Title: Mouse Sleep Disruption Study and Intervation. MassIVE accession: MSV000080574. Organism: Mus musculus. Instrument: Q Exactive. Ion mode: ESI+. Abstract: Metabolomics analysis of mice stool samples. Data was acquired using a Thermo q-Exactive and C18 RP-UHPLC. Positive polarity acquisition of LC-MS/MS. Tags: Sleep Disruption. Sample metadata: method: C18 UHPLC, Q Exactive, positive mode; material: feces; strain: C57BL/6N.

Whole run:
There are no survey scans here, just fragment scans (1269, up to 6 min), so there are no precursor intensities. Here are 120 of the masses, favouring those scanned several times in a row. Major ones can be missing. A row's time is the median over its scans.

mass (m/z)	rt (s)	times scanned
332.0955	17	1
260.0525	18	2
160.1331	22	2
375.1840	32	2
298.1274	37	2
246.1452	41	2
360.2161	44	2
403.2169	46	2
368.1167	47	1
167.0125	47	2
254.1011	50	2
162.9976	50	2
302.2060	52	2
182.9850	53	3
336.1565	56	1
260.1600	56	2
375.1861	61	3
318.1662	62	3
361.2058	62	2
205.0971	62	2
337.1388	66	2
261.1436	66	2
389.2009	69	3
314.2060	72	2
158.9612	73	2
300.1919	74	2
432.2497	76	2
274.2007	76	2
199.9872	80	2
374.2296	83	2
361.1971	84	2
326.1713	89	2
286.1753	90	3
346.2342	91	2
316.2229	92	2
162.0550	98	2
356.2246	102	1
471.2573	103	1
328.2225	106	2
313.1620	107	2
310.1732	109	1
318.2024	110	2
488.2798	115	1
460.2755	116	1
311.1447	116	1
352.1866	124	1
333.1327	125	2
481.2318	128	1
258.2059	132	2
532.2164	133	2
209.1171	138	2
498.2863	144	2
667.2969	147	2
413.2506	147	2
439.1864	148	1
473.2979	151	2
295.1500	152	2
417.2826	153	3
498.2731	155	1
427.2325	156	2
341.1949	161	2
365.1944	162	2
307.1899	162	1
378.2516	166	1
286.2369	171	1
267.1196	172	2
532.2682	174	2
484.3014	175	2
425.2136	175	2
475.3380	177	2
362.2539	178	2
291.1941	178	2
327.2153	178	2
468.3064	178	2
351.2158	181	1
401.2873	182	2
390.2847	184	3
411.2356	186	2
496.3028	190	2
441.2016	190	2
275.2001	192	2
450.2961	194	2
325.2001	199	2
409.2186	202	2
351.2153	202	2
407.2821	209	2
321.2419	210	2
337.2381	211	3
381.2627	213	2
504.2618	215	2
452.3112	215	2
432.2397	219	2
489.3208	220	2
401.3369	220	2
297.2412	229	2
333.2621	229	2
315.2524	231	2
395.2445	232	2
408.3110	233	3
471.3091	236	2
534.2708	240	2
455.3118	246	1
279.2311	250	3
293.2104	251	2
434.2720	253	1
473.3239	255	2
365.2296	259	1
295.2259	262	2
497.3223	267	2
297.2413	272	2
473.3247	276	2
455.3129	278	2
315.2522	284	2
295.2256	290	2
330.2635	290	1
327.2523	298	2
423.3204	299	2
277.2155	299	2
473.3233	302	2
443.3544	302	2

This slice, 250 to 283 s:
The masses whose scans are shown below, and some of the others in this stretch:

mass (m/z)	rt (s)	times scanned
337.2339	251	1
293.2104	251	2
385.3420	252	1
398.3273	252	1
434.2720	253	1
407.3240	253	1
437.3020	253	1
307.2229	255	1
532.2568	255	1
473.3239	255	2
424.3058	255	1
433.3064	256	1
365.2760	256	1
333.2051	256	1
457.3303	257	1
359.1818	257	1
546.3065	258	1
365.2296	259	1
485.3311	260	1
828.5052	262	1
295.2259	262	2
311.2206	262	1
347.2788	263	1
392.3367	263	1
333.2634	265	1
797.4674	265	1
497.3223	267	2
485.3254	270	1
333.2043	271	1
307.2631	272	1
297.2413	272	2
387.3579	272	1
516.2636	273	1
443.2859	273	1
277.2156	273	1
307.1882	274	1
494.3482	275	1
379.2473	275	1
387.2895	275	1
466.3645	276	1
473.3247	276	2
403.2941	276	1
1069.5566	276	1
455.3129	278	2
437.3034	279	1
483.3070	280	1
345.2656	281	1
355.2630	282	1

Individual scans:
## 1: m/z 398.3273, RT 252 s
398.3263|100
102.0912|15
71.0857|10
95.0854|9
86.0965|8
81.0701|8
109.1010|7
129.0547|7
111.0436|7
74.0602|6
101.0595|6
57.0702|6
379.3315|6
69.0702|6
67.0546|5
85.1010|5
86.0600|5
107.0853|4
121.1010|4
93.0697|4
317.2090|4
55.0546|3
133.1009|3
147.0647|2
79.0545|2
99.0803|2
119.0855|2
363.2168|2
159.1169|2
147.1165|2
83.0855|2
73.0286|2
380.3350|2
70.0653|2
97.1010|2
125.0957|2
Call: Ion formula probably C23H44NO4+. This scan alone may not settle the call. Confidence 0.87.
Annotated peaks:
- 55.0546 C4H7+
- 57.0702 C4H9+
- 67.0546 C5H7+
- 69.0702 C5H9+
- 70.0653 C4H8N+
- 71.0857 C5H11+
- 73.0286 C3H5O2+
- 74.0602 C3H8NO+
- 79.0545 C6H7+
- 81.0701 C6H9+
- 83.0855 C6H11+
- 85.1010 C6H13+
- 86.0600 C4H8NO+
- 86.0965 C5H12N+
- 93.0697 C7H9+
- 95.0854 C7H11+
- 97.1010 C7H13+
- 99.0803 C6H11O+
- 101.0595 C5H9O2+
- 102.0912 C5H12NO+
- 107.0853 C8H11+
- 109.1010 C8H13+
- 111.0436 C6H7O2+
- 119.0855 C9H11+
- 121.1010 C9H13+
- 125.0957 C8H13O+
- 129.0547 C6H9O3+
- 133.1009 C10H13+
- 147.0647 C6H11O4+
- 147.1165 C11H15+
- 159.1169 C12H15+
- 398.3263 C23H44NO4+ precursor

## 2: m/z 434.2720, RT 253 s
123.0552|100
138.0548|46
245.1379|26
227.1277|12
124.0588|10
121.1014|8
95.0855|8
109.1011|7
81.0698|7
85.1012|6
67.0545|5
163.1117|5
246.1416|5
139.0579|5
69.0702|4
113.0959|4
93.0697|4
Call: Ion formula probably C21H40NO8+. This scan alone may not settle the call.

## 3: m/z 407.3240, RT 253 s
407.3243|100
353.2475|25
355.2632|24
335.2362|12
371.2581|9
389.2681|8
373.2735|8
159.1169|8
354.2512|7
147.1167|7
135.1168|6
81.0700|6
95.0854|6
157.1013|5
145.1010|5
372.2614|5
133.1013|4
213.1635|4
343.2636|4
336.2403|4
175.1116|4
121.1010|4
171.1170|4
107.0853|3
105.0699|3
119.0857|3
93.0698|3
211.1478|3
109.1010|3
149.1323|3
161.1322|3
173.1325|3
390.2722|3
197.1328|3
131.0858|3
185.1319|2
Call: Small ions: 173.1325 C13H17+, 171.1170 C13H15+, 161.1322 C12H17+, 159.1169 C12H15+, 157.1013 C12H13+, 149.1323 C11H17+, 147.1167 C11H15+, 145.1010 C11H13+, 135.1168 C10H15+, 133.1013 C10H13+, 131.0858 C10H11+, 121.1010 C9H13+, 119.0857 C9H11+, 109.1010 C8H13+, 107.0853 C8H11+, 105.0699 C8H9+, 95.0854 C7H11+, 93.0698 C7H9+, 81.0700 C6H9+.

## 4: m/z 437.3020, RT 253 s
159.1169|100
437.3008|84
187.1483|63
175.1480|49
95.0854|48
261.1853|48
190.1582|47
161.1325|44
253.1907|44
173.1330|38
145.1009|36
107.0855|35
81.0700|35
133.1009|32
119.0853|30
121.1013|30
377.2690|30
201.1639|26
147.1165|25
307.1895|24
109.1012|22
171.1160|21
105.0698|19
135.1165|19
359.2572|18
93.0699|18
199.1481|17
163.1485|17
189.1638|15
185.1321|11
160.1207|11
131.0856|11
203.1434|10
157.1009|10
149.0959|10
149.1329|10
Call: Precursor loses C6H6 to 359.2572. Small ions: 173.1330 C13H17+, 163.1485 C12H19+, 161.1325 C12H17+, 159.1169 C12H15+, 157.1009 C12H13+, 149.1329 C11H17+, 147.1165 C11H15+, 145.1009 C11H13+, 135.1165 C10H15+, 133.1009 C10H13+, 131.0856 C10H11+, 121.1013 C9H13+, 119.0853 C9H11+, 109.1012 C8H13+, 107.0855 C8H11+, 105.0698 C8H9+, 95.0854 C7H11+, 93.0699 C7H9+, 81.0700 C6H9+. Ranked ion formulas (unconfirmed): C24H41N2O5+ 0.21. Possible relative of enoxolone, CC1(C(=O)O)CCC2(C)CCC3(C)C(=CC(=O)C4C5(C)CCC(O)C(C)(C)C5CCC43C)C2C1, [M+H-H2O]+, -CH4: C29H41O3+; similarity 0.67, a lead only.

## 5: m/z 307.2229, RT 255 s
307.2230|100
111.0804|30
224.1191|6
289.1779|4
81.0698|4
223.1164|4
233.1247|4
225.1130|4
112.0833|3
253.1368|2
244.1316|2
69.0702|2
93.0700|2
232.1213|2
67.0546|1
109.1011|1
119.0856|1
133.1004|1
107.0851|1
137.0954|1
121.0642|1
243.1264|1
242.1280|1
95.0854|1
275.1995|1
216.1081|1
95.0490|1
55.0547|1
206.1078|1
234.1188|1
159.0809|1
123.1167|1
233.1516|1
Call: Small ions: 93.0700 C7H9+, 81.0698 C6H9+, 69.0702 C5H9+.

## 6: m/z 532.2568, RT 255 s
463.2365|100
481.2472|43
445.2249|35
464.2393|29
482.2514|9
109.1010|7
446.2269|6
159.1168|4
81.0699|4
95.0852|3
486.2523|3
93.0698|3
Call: Ranked ion formulas (unconfirmed): C25H42NO9S+ 0.52; C28H38NO9+ 0.11. Under C25H42NO9S+: assigned ions: 463.2365 C22H39O8S+, 109.1010 C8H13+.

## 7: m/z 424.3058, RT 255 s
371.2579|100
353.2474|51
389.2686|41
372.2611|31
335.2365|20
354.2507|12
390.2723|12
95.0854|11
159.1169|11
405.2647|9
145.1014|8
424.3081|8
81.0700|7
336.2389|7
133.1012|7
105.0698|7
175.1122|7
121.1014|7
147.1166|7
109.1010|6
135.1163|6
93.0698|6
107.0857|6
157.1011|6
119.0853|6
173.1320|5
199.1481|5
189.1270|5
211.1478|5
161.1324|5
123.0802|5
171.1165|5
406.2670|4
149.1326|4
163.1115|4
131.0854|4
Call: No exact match. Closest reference: ChenoDeoxyCholic acid, CC(CCC(=O)O)C1CCC2C3C(O)CC4CC(O)CCC4(C)C3CCC12C ([M+NH4]+ 410.3265), shifted by +13.9793 (+O -H2). That gives C24H38O5 ([M+NH4]+). The formula is firmer than the structure.
Annotated peaks:
- 81.0700 C6H9+
- 93.0698 C7H9+
- 95.0854 C7H11+
- 105.0698 C8H9+
- 107.0857 C8H11+
- 109.1010 C8H13+
- 119.0853 C9H11+
- 121.1014 C9H13+
- 123.0802 C8H11O+
- 131.0854 C10H11+
- 133.1012 C10H13+
- 135.1163 C10H15+
- 145.1014 C11H13+
- 147.1166 C11H15+
- 149.1326 C11H17+
- 159.1169 C12H15+
- 161.1324 C12H17+
- 163.1115 C11H15O+
- 175.1122 C12H15O+
- 189.1270 C13H17O+
- 335.2365 C24H31O+
- 353.2474 C24H33O2+
- 371.2579 C24H35O3+ (2 H2O + NH3 lost)
- 389.2686 C24H37O4+ (H2O + NH3 lost)
- 424.3081 C24H42NO5+ precursor

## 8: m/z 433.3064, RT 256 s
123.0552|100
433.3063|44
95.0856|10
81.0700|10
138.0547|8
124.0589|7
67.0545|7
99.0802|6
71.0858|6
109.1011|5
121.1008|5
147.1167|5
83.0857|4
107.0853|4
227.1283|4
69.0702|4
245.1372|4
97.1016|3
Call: Ion formula probably C25H41N2O4+. Confidence 0.59.
Annotated peaks:
- 67.0545 C5H7+
- 69.0702 C5H9+
- 71.0858 C5H11+
- 81.0700 C6H9+
- 83.0857 C6H11+
- 95.0856 C7H11+
- 99.0802 C6H11O+
- 107.0853 C8H11+
- 109.1011 C8H13+
- 121.1008 C9H13+
- 123.0552 C6H7N2O+
- 138.0547 C7H8NO2+
- 147.1167 C11H15+
- 227.1283 C12H19O4+
- 433.3063 C25H41N2O4+ precursor

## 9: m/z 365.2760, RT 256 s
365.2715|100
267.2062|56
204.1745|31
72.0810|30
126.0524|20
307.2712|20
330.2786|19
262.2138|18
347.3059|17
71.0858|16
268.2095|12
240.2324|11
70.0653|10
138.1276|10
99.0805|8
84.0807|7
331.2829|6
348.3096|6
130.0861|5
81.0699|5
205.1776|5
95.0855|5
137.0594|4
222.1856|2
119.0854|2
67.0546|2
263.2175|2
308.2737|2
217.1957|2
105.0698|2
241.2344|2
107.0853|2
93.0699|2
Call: Small ions: 138.1276 C9H16N+, 95.0855 C7H11+, 84.0807 C5H10N+, 81.0699 C6H9+, 72.0810 C4H10N+, 71.0858 C5H11+, 70.0653 C4H8N+. Often a marker: 70.0653 (proline immonium); isomers are possible.

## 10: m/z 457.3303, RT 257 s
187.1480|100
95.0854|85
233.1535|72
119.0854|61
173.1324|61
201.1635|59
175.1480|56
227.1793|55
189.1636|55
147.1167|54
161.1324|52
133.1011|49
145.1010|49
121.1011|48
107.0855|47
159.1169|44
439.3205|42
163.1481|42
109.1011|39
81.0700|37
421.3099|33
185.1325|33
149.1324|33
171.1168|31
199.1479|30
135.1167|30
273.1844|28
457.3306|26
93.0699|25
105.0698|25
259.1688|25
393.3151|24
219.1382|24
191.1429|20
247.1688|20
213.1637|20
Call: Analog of Platanic acid (CC(=O)C1CCC2(C(=O)O)CCC3(C)C(CCC4C5(C)CCC(O)C(C)(C)C5CCC43C)C12); mass difference -2.0157, -H2. Ion C29H45O4+, neutral C29H44O4. Suggests two fewer hydrogens (one more ring or double bond). Treat the relationship as a lead only.
Annotated peaks:
- 81.0700 C6H9+
- 93.0699 C7H9+
- 95.0854 C7H11+
- 105.0698 C8H9+
- 107.0855 C8H11+
- 109.1011 C8H13+
- 119.0854 C9H11+
- 121.1011 C9H13+
- 133.1011 C10H13+
- 135.1167 C10H15+
- 145.1010 C11H13+
- 147.1167 C11H15+
- 149.1324 C11H17+
- 159.1169 C12H15+
- 161.1324 C12H17+
- 163.1481 C12H19+
- 171.1168 C13H15+
- 173.1324 C13H17+
- 175.1480 C13H19+
- 185.1325 C14H17+
- 187.1480 C14H19+
- 189.1636 C14H21+
- 191.1429 C13H19O+
- 199.1479 C15H19+
- 201.1635 C15H21+
- 213.1637 C16H21+
- 219.1382 C14H19O2+
- 233.1535 C15H21O2+
- 393.3151 C28H41O+ (CH2O2 + H2O lost)
- 421.3099 C29H41O2+ (2 H2O lost)
- 439.3205 C29H43O3+ (H2O lost)
- 457.3306 C29H45O4+ precursor

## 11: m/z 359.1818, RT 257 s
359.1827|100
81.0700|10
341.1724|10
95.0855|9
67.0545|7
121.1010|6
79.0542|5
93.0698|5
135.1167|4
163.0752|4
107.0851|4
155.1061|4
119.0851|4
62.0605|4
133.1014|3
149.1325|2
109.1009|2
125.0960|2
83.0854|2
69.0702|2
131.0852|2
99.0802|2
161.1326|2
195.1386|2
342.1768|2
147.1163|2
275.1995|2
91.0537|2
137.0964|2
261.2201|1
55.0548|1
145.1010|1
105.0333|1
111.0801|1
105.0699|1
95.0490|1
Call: Ion formula probably C19H28NaO5+. Confidence 0.53.
Annotated peaks:
- 55.0548 C4H7+
- 67.0545 C5H7+
- 69.0702 C5H9+
- 79.0542 C6H7+
- 81.0700 C6H9+
- 83.0854 C6H11+
- 91.0537 C7H7+
- 93.0698 C7H9+
- 95.0490 C6H7O+
- 95.0855 C7H11+
- 99.0802 C6H11O+
- 105.0333 C7H5O+
- 105.0699 C8H9+
- 107.0851 C8H11+
- 109.1009 C8H13+
- 111.0801 C7H11O+
- 119.0851 C9H11+
- 121.1010 C9H13+
- 125.0960 C8H13O+
- 131.0852 C10H11+
- 133.1014 C10H13+
- 135.1167 C10H15+
- 137.0964 C9H13O+
- 145.1010 C11H13+
- 147.1163 C11H15+
- 149.1325 C11H17+
- 155.1061 C9H15O2+
- 161.1326 C12H17+ (C7H11NaO5 lost)
- 163.0752 C10H11O2+ (C9H17NaO3 lost)
- 195.1386 C12H19O2+ (C7H9NaO3 lost)
- 341.1724 C19H26NaO4+ (H2O lost)
- 359.1827 C19H28NaO5+ precursor

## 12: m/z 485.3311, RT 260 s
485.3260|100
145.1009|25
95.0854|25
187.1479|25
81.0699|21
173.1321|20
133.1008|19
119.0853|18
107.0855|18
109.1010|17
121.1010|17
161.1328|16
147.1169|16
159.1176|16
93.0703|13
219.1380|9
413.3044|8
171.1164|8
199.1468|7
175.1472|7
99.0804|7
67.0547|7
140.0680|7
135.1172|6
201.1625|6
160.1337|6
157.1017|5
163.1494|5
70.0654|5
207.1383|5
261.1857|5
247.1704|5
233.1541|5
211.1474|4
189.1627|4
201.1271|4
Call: Small ions: 173.1321 C13H17+, 171.1164 C13H15+, 161.1328 C12H17+, 160.1337 C8H18NO2+, 159.1176 C12H15+, 157.1017 C12H13+, 147.1169 C11H15+, 145.1009 C11H13+, 135.1172 C10H15+, 133.1008 C10H13+, 121.1010 C9H13+, 119.0853 C9H11+, 109.1010 C8H13+, 107.0855 C8H11+, 95.0854 C7H11+, 93.0703 C7H9+, 81.0699 C6H9+, 70.0654 C4H8N+, 67.0547 C5H7+. Often a marker: 70.0654 (proline immonium); isomers are possible.

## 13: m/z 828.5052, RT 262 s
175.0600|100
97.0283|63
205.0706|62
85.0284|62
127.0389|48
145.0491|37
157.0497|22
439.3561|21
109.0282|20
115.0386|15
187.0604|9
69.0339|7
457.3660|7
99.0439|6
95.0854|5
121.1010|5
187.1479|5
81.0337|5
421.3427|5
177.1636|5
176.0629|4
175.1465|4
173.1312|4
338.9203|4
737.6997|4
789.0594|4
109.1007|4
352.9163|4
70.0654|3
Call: Ion C43H74NO14+, likely [M+NH4]+ of C43H70O14; structure open. Confidence 0.92.
Annotated peaks:
- 69.0339 C4H5O+
- 81.0337 C5H5O+
- 85.0284 C4H5O2+
- 95.0854 C7H11+
- 97.0283 C5H5O2+
- 99.0439 C5H7O2+
- 109.0282 C6H5O2+
- 115.0386 C5H7O3+
- 121.1010 C9H13+
- 127.0389 C6H7O3+
- 145.0491 C6H9O4+
- 157.0497 C7H9O4+
- 173.1312 C13H17+
- 175.0600 C7H11O5+
- 177.1636 C13H21+
- 187.0604 C8H11O5+
- 187.1479 C14H19+
- 205.0706 C8H13O6+
- 439.3561 C30H47O2+
- 457.3660 C30H49O3+

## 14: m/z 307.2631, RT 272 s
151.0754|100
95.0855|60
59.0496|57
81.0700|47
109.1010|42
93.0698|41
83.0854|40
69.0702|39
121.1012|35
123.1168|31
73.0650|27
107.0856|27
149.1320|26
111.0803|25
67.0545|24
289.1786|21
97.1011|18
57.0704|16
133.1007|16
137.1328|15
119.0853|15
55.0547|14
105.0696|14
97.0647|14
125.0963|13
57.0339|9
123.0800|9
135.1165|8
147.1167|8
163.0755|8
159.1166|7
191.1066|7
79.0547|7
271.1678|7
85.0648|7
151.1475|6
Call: Ion formula C20H35O2+; adduct and structure open. Confidence 1.00.
Annotated peaks:
- 55.0547 C4H7+
- 57.0339 C3H5O+
- 57.0704 C4H9+
- 59.0496 C3H7O+
- 67.0545 C5H7+
- 69.0702 C5H9+
- 73.0650 C4H9O+
- 79.0547 C6H7+
- 81.0700 C6H9+
- 83.0854 C6H11+
- 85.0648 C5H9O+
- 93.0698 C7H9+
- 95.0855 C7H11+
- 97.0647 C6H9O+
- 97.1011 C7H13+
- 105.0696 C8H9+
- 107.0856 C8H11+
- 109.1010 C8H13+ (C12H22O2 lost)
- 111.0803 C7H11O+ (C13H24O lost)
- 119.0853 C9H11+ (C11H24O2 lost)
- 121.1012 C9H13+ (C11H22O2 lost)
- 123.0800 C8H11O+ (C12H24O lost)
- 123.1168 C9H15+ (C11H20O2 lost)
- 125.0963 C8H13O+ (C12H22O lost)
- 133.1007 C10H13+ (C10H22O2 lost)
- 135.1165 C10H15+ (C10H20O2 lost)
- 137.1328 C10H17+ (C10H18O2 lost)
- 147.1167 C11H15+ (C9H20O2 lost)
- 149.1320 C11H17+ (C9H18O2 lost)
- 151.0754 C9H11O2+ (C11H24 lost)
- 151.1475 C11H19+ (C9H16O2 lost)
- 159.1166 C12H15+

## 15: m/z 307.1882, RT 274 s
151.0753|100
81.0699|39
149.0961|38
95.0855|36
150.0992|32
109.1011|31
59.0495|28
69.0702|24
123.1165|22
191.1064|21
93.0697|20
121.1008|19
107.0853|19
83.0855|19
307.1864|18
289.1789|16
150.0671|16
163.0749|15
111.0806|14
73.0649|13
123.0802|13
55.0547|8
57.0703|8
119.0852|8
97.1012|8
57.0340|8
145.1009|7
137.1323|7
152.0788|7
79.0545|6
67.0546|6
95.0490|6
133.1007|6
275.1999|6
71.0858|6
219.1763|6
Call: Ion C18H27O4+, likely [M+H]+ of C18H26O4; structure open. This scan alone may not settle the call. Confidence 0.83.
Annotated peaks:
- 55.0547 C4H7+
- 57.0340 C3H5O+
- 57.0703 C4H9+
- 59.0495 C3H7O+
- 67.0546 C5H7+
- 69.0702 C5H9+
- 71.0858 C5H11+
- 73.0649 C4H9O+
- 79.0545 C6H7+
- 81.0699 C6H9+
- 83.0855 C6H11+
- 93.0697 C7H9+
- 95.0490 C6H7O+
- 95.0855 C7H11+
- 97.1012 C7H13+
- 107.0853 C8H11+
- 109.1011 C8H13+ (C10H14O4 lost)
- 111.0806 C7H11O+ (C11H16O3 lost)
- 119.0852 C9H11+ (C9H16O4 lost)
- 121.1008 C9H13+ (C9H14O4 lost)
- 123.0802 C8H11O+ (C10H16O3 lost)
- 123.1165 C9H15+ (C9H12O4 lost)
- 133.1007 C10H13+ (C8H14O4 lost)
- 137.1323 C10H17+ (C8H10O4 lost)
- 145.1009 C11H13+ (C7H14O4 lost)
- 149.0961 C10H13O+ (C8H14O3 lost)
- 150.0671 C9H10O2+•
- 151.0753 C9H11O2+ (C9H16O2 lost)
- 163.0749 C10H11O2+ (C8H16O2 lost)
- 191.1064 C12H15O2+ (C6H12O2 lost)
- 289.1789 C18H25O3+ (H2O lost)
Ranked candidates for C18H26O4 [M+H]+:
- 5'-Carboxy-gamma-chromanol, Cc1c(O)cc2c(c1C)OC(C)(CCCC(C)C(=O)O)CC2, p=0.39
- something else, p=0.61

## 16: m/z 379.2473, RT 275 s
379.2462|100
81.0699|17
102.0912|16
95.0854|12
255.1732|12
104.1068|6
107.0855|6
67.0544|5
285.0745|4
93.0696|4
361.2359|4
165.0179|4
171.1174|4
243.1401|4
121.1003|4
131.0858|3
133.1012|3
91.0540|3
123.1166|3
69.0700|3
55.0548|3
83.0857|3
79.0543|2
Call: Ion formula C22H35O5+; adduct and structure open. Confidence 0.91.
Annotated peaks:
- 55.0548 C4H7+
- 67.0544 C5H7+
- 69.0700 C5H9+
- 79.0543 C6H7+
- 81.0699 C6H9+
- 83.0857 C6H11+
- 91.0540 C7H7+
- 93.0696 C7H9+
- 95.0854 C7H11+
- 107.0855 C8H11+
- 121.1003 C9H13+
- 123.1166 C9H15+
- 131.0858 C10H11+
- 133.1012 C10H13+
- 165.0179 C8H5O4+
- 171.1174 C13H15+
- 361.2359 C22H33O4+ (H2O lost)
- 379.2462 C22H35O5+ precursor

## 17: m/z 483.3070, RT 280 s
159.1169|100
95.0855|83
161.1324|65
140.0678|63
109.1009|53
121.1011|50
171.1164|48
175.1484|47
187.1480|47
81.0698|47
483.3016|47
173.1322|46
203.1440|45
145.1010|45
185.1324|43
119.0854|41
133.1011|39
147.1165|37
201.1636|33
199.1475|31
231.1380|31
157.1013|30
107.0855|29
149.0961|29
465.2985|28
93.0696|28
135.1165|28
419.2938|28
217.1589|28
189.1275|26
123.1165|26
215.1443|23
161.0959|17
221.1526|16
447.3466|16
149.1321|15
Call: Level 3: related to the [M+H]+ ion of a known compound, CC1(C(=O)O)CCC2(C)CCC3(C)C(=C2C1)CC(=O)C1C2(C)CCC(=O)C(C)(C)C2CCC13C, with +O -H2 (+13.9793 Da). Ion C30H43O5+, neutral C30H42O5. The link is tentative.
Annotated peaks:
- 81.0698 C6H9+
- 93.0696 C7H9+
- 95.0855 C7H11+
- 107.0855 C8H11+
- 109.1009 C8H13+
- 119.0854 C9H11+
- 121.1011 C9H13+
- 123.1165 C9H15+
- 133.1011 C10H13+
- 135.1165 C10H15+
- 145.1010 C11H13+
- 147.1165 C11H15+
- 149.0961 C10H13O+
- 149.1321 C11H17+
- 157.1013 C12H13+
- 159.1169 C12H15+
- 161.0959 C11H13O+
- 161.1324 C12H17+
- 171.1164 C13H15+
- 173.1322 C13H17+
- 175.1484 C13H19+
- 187.1480 C14H19+
- 189.1275 C13H17O+
- 199.1475 C15H19+
- 203.1440 C14H19O+
- 215.1443 C15H19O+
- 217.1589 C15H21O+
- 231.1380 C15H19O2+
- 465.2985 C30H41O4+ (H2O lost)

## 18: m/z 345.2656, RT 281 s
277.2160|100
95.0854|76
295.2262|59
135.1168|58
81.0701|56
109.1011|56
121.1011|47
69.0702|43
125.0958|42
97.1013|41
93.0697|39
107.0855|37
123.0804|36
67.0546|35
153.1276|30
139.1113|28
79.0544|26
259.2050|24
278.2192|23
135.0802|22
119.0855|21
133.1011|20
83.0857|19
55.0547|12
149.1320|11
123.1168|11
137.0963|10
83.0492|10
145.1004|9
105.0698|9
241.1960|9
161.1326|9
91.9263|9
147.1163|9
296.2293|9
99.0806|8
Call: Ion C19H37O5+, likely [M+H]+ of C19H36O5; structure open. Confidence 0.97. Likely class: Fatty Acyls.
Annotated peaks:
- 55.0547 C4H7+
- 67.0546 C5H7+
- 69.0702 C5H9+
- 79.0544 C6H7+
- 81.0701 C6H9+
- 83.0492 C5H7O+
- 83.0857 C6H11+
- 93.0697 C7H9+
- 95.0854 C7H11+
- 97.1013 C7H13+
- 99.0806 C6H11O+
- 105.0698 C8H9+
- 107.0855 C8H11+
- 109.1011 C8H13+
- 119.0855 C9H11+
- 121.1011 C9H13+
- 123.0804 C8H11O+
- 123.1168 C9H15+
- 125.0958 C8H13O+
- 133.1011 C10H13+
- 135.0802 C9H11O+
- 135.1168 C10H15+
- 137.0963 C9H13O+
- 139.1113 C9H15O+
- 145.1004 C11H13+
- 147.1163 C11H15+
- 149.1320 C11H17+
- 153.1276 C10H17O+ (C9H20O4 lost)
- 161.1326 C12H17+
- 241.1960 C18H25+
- 259.2050 C18H27O+
- 277.2160 C18H29O2+
- 295.2262 C18H31O3+

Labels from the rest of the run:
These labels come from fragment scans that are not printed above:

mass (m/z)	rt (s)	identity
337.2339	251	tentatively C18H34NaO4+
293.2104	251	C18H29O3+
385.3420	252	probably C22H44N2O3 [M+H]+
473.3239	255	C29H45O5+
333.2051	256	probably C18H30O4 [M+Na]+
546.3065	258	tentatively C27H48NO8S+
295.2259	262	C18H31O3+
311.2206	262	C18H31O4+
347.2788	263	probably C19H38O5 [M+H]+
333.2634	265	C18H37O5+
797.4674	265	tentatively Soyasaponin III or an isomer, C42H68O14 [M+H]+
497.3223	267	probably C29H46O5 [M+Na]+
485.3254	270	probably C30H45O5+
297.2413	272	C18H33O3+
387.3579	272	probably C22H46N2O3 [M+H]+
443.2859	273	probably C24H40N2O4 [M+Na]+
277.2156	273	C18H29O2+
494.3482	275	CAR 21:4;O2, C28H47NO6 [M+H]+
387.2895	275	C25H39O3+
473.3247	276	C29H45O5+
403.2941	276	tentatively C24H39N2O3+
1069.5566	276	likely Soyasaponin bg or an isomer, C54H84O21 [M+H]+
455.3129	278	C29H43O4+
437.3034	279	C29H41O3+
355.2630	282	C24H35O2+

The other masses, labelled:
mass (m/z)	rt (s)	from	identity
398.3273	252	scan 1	tentatively C23H44NO4+
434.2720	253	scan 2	tentatively C21H40NO8+
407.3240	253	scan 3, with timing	probably [M+Na]+ of the molecule that gives 385.3420 (C22H44N2O3)
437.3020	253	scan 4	unknown
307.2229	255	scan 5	unknown
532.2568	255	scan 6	unknown
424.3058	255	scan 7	probably C24H38O5 [M+NH4]+
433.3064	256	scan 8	tentatively C25H41N2O4+
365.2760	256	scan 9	unknown
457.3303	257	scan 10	C29H45O4+
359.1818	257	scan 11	tentatively C19H28NaO5+
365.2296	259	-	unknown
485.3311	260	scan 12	unknown
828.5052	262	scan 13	probably C43H70O14 [M+NH4]+
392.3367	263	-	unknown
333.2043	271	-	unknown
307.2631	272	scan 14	C20H35O2+
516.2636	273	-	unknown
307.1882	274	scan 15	probably C18H26O4 [M+H]+
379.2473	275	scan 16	C22H35O5+
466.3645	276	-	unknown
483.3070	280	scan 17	probably C30H42O5 [M+H]+
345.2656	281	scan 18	probably C19H36O5 [M+H]+

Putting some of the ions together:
- At 252 s, 2 masses probably come from one molecule, C22H44N2O3: 385.3420 [M+H]+ and 407.3240 [M+Na]+.